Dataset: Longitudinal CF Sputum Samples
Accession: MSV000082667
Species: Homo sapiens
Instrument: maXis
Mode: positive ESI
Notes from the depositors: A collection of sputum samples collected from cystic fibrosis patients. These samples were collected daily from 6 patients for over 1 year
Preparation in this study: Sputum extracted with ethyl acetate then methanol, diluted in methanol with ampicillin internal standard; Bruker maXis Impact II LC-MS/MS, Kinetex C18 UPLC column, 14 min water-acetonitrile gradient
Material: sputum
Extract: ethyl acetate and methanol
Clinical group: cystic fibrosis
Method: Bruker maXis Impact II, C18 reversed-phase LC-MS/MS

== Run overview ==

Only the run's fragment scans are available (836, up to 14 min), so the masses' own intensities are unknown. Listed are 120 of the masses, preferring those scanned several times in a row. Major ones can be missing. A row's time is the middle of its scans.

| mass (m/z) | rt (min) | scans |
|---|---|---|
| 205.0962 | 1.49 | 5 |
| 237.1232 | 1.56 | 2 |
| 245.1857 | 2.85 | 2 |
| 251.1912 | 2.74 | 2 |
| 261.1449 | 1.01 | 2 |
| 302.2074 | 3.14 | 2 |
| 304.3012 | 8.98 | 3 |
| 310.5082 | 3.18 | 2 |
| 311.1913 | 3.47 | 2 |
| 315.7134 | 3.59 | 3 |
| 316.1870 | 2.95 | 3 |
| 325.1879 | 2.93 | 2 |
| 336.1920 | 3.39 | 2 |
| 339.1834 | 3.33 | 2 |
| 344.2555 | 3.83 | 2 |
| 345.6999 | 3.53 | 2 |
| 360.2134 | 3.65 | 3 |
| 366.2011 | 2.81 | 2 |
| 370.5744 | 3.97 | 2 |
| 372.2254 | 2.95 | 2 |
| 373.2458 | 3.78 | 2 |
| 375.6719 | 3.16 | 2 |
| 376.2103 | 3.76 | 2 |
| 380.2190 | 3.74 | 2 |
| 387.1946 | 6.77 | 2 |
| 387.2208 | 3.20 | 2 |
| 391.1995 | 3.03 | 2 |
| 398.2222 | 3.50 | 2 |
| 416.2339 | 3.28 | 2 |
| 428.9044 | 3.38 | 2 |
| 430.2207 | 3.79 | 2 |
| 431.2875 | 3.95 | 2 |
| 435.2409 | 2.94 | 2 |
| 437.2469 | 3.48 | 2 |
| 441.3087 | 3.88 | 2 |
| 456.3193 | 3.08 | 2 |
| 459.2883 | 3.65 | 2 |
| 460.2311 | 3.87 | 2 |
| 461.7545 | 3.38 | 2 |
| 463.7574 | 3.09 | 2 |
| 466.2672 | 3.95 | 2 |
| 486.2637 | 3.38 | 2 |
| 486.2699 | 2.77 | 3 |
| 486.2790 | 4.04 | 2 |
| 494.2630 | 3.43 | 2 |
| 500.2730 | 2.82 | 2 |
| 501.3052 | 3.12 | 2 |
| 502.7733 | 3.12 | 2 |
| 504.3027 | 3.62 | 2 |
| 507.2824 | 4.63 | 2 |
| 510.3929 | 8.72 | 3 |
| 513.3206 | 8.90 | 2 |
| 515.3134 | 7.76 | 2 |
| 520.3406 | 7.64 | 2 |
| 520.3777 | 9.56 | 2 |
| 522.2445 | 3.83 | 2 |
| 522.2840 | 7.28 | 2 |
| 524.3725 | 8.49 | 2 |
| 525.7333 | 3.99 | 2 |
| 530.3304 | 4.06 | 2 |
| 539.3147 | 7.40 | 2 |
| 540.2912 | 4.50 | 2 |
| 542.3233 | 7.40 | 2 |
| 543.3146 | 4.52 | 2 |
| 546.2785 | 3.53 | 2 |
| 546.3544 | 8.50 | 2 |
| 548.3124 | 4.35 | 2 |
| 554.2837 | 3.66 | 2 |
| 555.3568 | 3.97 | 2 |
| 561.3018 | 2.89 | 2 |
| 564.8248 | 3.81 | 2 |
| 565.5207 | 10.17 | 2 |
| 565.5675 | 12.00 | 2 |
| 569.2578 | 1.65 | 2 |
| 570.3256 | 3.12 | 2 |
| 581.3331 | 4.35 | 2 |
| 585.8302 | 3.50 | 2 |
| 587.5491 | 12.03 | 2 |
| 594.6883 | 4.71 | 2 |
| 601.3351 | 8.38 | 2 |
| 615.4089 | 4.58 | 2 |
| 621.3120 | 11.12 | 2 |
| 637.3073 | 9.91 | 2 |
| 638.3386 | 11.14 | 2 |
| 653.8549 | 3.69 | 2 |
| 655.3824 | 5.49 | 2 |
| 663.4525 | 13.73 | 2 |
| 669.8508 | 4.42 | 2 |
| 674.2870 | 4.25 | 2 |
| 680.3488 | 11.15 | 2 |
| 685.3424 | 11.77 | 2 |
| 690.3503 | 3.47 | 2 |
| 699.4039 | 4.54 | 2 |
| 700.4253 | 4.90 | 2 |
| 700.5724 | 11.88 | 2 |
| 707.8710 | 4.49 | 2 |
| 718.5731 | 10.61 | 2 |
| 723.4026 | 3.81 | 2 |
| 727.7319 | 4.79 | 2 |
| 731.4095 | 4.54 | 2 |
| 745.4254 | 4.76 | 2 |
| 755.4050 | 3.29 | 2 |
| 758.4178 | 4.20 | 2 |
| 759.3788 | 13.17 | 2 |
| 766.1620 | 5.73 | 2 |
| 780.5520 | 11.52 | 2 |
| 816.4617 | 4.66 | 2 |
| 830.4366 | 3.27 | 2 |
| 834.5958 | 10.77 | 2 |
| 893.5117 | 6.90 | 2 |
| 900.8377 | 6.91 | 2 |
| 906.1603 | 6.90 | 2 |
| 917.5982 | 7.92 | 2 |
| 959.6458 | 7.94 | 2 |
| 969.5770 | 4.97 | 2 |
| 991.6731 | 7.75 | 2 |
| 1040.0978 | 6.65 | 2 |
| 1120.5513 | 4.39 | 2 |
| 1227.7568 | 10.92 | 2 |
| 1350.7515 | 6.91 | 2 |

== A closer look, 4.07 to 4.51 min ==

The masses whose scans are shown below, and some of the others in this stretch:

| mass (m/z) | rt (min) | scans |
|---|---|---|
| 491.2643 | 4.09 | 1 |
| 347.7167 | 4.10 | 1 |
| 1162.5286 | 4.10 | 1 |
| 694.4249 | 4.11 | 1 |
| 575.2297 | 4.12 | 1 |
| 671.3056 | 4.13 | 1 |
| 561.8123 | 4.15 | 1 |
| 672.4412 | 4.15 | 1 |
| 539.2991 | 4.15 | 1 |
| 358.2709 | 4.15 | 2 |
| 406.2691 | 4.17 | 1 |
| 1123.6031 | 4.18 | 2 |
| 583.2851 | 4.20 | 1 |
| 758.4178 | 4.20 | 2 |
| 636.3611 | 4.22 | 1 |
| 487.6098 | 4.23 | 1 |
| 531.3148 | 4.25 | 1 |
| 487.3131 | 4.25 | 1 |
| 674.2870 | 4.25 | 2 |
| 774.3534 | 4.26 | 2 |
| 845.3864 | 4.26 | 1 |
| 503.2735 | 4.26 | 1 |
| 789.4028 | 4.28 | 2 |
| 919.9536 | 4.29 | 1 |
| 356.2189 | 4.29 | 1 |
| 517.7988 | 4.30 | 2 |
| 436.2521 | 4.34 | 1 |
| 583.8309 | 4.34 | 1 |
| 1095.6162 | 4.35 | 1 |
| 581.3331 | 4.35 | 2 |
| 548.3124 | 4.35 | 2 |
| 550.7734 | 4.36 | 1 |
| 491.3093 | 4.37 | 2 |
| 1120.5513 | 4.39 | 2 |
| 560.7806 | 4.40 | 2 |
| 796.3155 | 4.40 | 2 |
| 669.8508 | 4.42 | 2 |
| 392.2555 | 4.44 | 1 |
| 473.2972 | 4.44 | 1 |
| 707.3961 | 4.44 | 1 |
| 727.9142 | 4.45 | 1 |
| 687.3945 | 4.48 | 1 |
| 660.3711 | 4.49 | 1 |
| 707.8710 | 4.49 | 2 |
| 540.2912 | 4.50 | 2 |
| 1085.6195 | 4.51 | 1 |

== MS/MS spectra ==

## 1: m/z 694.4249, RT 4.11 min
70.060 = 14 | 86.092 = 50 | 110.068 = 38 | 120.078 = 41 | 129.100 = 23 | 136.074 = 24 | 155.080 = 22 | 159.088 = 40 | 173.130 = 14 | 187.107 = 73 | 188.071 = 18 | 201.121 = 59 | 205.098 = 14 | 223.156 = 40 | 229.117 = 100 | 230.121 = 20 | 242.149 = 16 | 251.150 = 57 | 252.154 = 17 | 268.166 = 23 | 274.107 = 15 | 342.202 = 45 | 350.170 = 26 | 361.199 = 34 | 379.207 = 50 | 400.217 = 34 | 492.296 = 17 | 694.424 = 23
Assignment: Ion C32H56N9O8+, likely [M+H]+ of C32H55N9O8; structure open. A better scan would help confirm this.
Fragment ions:
  155.080 = C7H11N2O2+
  187.107 = C8H15N2O3+
  188.071 = C11H10NO2+
  205.098 = C11H13N2O2+
  223.156 = C11H19N4O+
  242.149 = C11H20N3O3+
  694.424 = C32H56N9O8+ precursor

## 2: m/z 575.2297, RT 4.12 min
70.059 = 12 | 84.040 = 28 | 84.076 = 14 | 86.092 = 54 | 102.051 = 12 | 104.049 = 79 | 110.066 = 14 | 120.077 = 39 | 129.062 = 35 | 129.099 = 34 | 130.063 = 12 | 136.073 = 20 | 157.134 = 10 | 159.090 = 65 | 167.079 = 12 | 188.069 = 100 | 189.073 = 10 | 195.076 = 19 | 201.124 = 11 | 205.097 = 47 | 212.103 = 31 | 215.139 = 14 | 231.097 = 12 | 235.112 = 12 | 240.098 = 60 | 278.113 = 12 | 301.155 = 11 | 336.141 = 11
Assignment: Ion C26H35N6O7S+, likely [M+H]+ of C26H34N6O7S; structure open.
Fragment ions:
  104.049 = C7H6N+
  157.134 = C8H17N2O+
  188.069 = C11H10NO2+
  195.076 = C9H11N2O3+
  205.097 = C11H13N2O2+
  212.103 = C9H14N3O3+
  240.098 = C10H14N3O4+
  278.113 = C13H16N3O4+
Chance of each structure for C26H34N6O7S [M+H]+:
  16% CSCCC(NC(=O)C(CCC(N)=O)NC(=O)C1CCC(=O)N1)C(=O)NC(Cc1c[nH]c2ccccc12)C(=O)O (in silico)
  84% none of these

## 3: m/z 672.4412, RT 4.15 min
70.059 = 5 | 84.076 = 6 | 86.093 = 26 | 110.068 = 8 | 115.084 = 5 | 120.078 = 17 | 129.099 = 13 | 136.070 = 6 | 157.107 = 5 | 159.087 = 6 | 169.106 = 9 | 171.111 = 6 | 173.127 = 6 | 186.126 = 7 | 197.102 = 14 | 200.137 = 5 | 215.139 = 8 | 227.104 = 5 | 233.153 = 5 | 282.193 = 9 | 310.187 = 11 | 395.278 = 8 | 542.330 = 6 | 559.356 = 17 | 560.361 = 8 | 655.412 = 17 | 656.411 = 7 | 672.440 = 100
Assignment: Mass differences fit NH3 to 655.412. No confident formula. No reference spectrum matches.

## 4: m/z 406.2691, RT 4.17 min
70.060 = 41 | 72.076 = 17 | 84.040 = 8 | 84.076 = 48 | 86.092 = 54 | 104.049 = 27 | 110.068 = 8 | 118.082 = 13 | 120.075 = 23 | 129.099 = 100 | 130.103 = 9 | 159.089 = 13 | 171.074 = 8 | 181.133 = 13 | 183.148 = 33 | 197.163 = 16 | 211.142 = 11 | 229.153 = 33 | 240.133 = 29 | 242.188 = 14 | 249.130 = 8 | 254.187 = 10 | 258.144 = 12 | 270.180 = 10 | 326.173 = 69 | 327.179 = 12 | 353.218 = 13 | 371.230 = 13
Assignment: Mass differences fit H2O + NH3 to 371.230. Small ions: 104.049 C7H6N+. No confident formula. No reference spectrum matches.

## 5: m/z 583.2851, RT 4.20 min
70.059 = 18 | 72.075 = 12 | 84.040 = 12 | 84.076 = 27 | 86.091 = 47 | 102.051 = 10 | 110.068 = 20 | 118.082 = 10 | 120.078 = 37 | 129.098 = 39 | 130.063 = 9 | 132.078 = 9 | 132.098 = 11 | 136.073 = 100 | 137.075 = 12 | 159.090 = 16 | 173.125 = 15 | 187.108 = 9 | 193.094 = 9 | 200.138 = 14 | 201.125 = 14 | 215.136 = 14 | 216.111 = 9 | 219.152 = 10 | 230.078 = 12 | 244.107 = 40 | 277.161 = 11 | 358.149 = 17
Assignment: Ion C27H40N6NaO7+, likely [M+Na]+ of C27H40N6O7; structure open. Likely class: Polypeptides. This ion alone may not settle the call.
Fragment ions:
  110.068 = C3H9N3Na+
  130.063 = C7H9NNa+
  132.078 = C7H11NNa+
  159.090 = C8H12N2Na+

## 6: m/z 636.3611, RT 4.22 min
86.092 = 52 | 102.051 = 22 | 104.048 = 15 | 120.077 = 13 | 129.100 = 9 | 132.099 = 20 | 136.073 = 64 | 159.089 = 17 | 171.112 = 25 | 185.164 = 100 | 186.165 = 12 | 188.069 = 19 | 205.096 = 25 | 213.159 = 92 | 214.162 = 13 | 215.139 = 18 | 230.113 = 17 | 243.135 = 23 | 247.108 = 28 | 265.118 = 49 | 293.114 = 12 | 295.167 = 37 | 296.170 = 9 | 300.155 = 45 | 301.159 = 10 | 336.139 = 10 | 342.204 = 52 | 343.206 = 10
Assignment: Ion C31H50N5O9+, likely [M+H]+ of C31H49N5O9; structure open.
Fragment ions:
  104.048 = C7H6N+
  171.112 = C8H15N2O2+
  185.164 = C10H21N2O+
  188.069 = C11H10NO2+
  205.096 = C11H13N2O2+
  213.159 = C11H21N2O2+
  230.113 = C9H16N3O4+
  243.135 = C11H19N2O4+
  247.108 = C13H15N2O3+
  265.118 = C13H17N2O4+
  293.114 = C14H17N2O5+
  300.155 = C13H22N3O5+

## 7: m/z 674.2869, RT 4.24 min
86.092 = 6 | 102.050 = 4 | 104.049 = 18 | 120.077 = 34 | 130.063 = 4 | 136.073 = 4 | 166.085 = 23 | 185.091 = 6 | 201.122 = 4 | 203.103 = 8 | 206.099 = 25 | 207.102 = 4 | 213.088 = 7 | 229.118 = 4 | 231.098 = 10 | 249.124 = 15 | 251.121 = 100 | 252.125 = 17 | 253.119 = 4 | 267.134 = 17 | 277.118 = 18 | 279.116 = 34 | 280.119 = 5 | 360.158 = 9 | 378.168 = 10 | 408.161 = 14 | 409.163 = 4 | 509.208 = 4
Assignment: Ion C32H44N5O9S+, likely [M+H]+ of C32H43N5O9S; structure open. Likely class: Carboxylic acids and derivatives.
Fragment ions:
  104.049 = C7H6N+
  185.091 = C8H13N2O3+
  203.103 = C8H15N2O4+
  206.099 = C12H16NS+
  229.118 = C10H17N2O4+
  231.098 = C9H15N2O5+
  267.134 = C13H19N2O4+
  277.118 = C14H17N2O4+
Chance of each structure for C32H43N5O9S [M+H]+:
  18% CSCCC(N)C(=O)NC(Cc1ccccc1)C(=O)NC(CCC(=O)O)C(=O)NC(C(=O)NC(Cc1ccccc1)C(=O)O)C(C)O (in silico)
  82% none of these

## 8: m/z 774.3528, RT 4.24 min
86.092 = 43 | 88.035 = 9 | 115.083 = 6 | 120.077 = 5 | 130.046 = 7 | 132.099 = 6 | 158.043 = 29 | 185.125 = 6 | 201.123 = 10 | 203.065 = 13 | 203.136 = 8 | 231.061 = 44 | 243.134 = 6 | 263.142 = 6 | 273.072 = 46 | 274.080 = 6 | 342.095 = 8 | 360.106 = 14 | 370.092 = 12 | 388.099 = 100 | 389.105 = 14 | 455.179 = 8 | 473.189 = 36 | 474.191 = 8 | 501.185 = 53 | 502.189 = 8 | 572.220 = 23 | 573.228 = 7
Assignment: Tentative composition C32H52N7O15+.
Fragment ions:
  203.065 = C7H11N2O5+
  263.142 = C19H19O+
  572.220 = C23H34N5O12+

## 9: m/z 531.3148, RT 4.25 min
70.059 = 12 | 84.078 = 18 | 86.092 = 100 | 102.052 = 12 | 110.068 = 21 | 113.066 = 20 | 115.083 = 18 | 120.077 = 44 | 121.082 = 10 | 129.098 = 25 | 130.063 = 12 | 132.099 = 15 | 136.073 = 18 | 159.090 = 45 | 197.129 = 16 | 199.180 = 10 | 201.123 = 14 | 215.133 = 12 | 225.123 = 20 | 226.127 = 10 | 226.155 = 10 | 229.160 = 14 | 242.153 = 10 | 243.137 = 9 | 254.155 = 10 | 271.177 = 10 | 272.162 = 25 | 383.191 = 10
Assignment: Tentative composition C28H43N4O6+. This ion alone may not settle the call.

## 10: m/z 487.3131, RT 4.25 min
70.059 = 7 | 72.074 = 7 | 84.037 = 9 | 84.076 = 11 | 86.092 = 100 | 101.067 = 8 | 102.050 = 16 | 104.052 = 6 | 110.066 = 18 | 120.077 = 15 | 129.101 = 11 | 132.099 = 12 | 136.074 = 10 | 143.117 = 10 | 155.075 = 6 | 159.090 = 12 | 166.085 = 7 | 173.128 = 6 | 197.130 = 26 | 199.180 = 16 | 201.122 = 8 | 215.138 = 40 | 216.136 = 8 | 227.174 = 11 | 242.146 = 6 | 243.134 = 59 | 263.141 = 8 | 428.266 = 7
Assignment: Ion C23H43N4O7+, likely [M+H]+ of C23H42N4O7; structure open. A better scan would help confirm this.
Fragment ions:
  143.117 = C7H15N2O+
  159.090 = C10H11N2+
  166.085 = C9H12NO2+
  173.128 = C8H17N2O2+
  197.130 = C10H17N2O2+
  199.180 = C11H23N2O+
  227.174 = C12H23N2O2+
  243.134 = C11H19N2O4+
  263.141 = C19H19O+
  428.266 = C22H38NO7+ loss of CH5N3

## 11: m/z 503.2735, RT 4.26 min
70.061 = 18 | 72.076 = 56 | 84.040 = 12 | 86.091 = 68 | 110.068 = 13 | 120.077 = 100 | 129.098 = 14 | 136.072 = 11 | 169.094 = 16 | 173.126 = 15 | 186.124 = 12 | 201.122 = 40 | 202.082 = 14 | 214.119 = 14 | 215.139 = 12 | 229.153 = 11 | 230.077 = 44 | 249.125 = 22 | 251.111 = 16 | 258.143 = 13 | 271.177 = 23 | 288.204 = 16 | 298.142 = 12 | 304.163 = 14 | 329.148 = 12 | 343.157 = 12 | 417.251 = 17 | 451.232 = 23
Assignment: Tentative composition C22H39N4O9+. This spectrum alone may not be enough to confirm it.
Fragment ions:
  186.124 = C8H16N3O2+
  202.082 = C7H12N3O4+
  229.153 = C11H21N2O3+
  230.077 = C8H12N3O5+
  258.143 = C11H20N3O4+
  271.177 = C12H23N4O3+

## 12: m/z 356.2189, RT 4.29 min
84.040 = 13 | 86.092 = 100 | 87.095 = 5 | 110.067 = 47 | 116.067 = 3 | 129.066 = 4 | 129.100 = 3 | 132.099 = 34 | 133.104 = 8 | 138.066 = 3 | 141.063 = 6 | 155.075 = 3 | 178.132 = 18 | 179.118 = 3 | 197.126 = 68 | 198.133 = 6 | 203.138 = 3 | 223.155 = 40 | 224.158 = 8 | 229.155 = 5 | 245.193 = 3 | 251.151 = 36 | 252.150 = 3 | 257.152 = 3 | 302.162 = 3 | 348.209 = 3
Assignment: Ion formula C17H30N3O5+; adduct and structure open. A better scan would help confirm this.

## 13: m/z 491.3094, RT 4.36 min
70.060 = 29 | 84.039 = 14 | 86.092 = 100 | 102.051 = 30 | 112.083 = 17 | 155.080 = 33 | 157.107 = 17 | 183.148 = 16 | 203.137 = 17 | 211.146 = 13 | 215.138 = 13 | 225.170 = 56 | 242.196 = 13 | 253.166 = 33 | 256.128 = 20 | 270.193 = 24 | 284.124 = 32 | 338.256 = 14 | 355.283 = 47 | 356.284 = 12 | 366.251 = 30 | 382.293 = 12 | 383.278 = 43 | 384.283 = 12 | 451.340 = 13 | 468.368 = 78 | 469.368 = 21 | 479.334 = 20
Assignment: Tentative composition C22H43N4O8+. This ion alone may not settle the call.

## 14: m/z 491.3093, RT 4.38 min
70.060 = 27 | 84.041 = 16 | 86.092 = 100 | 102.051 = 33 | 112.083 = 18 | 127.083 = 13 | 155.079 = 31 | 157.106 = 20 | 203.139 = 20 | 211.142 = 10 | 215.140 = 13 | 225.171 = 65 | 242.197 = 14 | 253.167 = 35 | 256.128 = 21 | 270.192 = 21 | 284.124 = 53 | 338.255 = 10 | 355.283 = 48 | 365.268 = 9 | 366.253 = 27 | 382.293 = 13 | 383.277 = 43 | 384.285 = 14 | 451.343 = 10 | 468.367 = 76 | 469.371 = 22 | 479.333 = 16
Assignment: Tentative composition C22H43N4O8+. This ion alone may not settle the call.
Fragment ions:
  203.139 = C9H19N2O3+
  211.142 = C11H19N2O2+
  225.171 = C11H21N4O+
  256.128 = C11H18N3O4+
  384.285 = C20H38N3O4+ loss of C2H5NO4

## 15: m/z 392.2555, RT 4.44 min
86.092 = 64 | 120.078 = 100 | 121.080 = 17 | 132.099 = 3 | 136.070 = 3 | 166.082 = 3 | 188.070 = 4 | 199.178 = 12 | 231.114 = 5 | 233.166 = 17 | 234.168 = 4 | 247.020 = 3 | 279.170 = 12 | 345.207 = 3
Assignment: Tentatively Phe-Leu-Ile, CCC(C)C(NC(=O)C(CC(C)C)NC(=O)C(N)Cc1ccccc1)C(=O)O or a related isomer (C21H33N3O4, [M+H]+). Likely class: Polypeptides.
Fragment ions:
  231.114 = C13H15N2O2+ loss of C8H19NO2
  233.166 = C14H21N2O+ loss of C7H13NO3
  279.170 = C15H23N2O3+ loss of C6H11NO

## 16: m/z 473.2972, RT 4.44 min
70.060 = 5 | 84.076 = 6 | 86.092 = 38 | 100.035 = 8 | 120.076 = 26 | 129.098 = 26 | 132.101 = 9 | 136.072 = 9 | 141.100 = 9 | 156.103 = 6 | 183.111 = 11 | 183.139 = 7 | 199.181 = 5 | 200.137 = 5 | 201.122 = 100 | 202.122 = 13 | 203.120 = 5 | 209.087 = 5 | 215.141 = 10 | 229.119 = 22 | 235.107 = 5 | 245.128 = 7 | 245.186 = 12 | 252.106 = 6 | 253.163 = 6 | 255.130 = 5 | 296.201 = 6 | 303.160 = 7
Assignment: Ion C22H41N4O7+, likely [M+H]+ of C22H40N4O7; structure open.
Fragment ions:
  132.101 = C6H14NO2+
  183.111 = C9H15N2O2+
  199.181 = C11H23N2O+
  202.122 = C13H16NO+
  209.087 = C5H13N4O5+
  229.119 = C10H17N2O4+
  235.107 = C12H15N2O3+
  245.128 = C14H17N2O2+
  245.186 = C12H25N2O3+
  253.163 = C11H25O6+
  296.201 = C20H26NO+

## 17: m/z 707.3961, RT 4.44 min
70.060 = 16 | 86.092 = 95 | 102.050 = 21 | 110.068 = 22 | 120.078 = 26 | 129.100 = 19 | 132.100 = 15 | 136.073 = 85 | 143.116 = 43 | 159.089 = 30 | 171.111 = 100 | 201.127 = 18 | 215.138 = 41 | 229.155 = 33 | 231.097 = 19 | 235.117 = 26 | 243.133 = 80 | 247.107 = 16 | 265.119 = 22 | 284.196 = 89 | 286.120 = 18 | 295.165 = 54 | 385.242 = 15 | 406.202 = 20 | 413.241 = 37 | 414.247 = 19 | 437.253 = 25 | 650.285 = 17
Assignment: Tentatively CC(C)CC(N)C(=O)NC(C(=O)NC(CCC(=O)O)C(=O)NC(C)C(=O)NC(CC(C)C)C(=O)NC(Cc1ccc(O)cc1)C(=O)O)C(C)C or a related isomer (C34H54N6O10, [M+H]+).
Fragment ions:
  229.155 = C11H21N2O3+
  247.107 = C13H15N2O3+
  284.196 = C14H26N3O3+

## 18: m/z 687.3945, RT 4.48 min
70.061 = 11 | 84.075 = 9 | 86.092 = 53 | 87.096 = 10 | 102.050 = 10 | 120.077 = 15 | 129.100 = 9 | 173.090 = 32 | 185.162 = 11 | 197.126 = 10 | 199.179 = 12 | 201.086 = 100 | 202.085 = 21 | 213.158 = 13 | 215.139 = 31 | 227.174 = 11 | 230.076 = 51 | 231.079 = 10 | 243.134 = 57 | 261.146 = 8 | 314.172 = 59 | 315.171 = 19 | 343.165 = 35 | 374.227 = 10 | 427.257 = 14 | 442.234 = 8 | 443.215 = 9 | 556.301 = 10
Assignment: Tentative composition C31H55N6O11+.
Fragment ions:
  199.179 = C11H23N2O+
  201.086 = C8H13N2O4+
  202.085 = C12H12NO2+
  227.174 = C12H23N2O2+
  230.076 = C8H12N3O5+
  374.227 = C17H32N3O6+
  427.257 = C20H35N4O6+
  443.215 = C19H31N4O8+
  556.301 = C30H42N3O7+

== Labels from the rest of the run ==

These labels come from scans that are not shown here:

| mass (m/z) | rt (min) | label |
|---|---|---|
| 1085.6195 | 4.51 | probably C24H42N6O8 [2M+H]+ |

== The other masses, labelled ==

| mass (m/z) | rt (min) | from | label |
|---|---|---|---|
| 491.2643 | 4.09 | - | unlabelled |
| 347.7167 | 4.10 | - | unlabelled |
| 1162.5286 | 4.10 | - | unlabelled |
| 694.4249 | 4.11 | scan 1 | probably C32H55N9O8 [M+H]+ |
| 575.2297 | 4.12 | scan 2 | probably C26H34N6O7S [M+H]+ |
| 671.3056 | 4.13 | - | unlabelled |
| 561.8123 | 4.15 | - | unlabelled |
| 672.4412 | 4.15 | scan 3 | unlabelled |
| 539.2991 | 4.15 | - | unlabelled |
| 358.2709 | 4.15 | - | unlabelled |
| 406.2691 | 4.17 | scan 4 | unlabelled |
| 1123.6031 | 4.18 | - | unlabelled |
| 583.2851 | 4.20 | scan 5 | probably C27H40N6O7 [M+Na]+ |
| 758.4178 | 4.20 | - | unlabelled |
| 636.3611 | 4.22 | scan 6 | probably C31H49N5O9 [M+H]+ |
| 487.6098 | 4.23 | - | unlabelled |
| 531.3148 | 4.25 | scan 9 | tentatively C28H43N4O6+ |
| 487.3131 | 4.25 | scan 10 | probably C23H42N4O7 [M+H]+ |
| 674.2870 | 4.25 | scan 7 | probably C32H43N5O9S [M+H]+ |
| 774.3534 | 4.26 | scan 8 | tentatively C32H52N7O15+ |
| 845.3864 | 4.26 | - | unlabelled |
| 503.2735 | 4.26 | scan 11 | tentatively C22H39N4O9+ |
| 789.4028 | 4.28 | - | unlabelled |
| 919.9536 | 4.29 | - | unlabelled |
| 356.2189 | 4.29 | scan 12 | probably C17H30N3O5+ |
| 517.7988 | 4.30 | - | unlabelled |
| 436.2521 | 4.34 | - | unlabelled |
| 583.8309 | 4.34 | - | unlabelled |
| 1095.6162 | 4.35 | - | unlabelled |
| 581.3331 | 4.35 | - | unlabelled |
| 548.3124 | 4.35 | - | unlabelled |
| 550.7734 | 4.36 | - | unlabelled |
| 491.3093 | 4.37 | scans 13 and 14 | tentatively C22H43N4O8+ |
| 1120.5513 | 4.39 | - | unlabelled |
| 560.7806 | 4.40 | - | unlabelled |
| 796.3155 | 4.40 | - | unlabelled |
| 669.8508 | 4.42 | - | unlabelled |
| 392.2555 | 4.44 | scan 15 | tentatively Phe-Leu-Ile or an isomer, C21H33N3O4 [M+H]+ |
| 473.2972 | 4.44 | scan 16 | probably C22H40N4O7 [M+H]+ |
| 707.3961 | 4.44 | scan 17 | tentatively CC(C)CC(N)C(=O)NC(C(=O)NC(CCC(=O)O)C(=O)NC(C)C(=O)NC(CC(C)C)C(=O)NC(Cc1ccc(O)cc1)C(=O)O)C(C)C or an isomer, C34H54N6O10 [M+H]+ |
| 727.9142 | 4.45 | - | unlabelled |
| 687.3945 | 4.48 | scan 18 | tentatively C31H55N6O11+ |
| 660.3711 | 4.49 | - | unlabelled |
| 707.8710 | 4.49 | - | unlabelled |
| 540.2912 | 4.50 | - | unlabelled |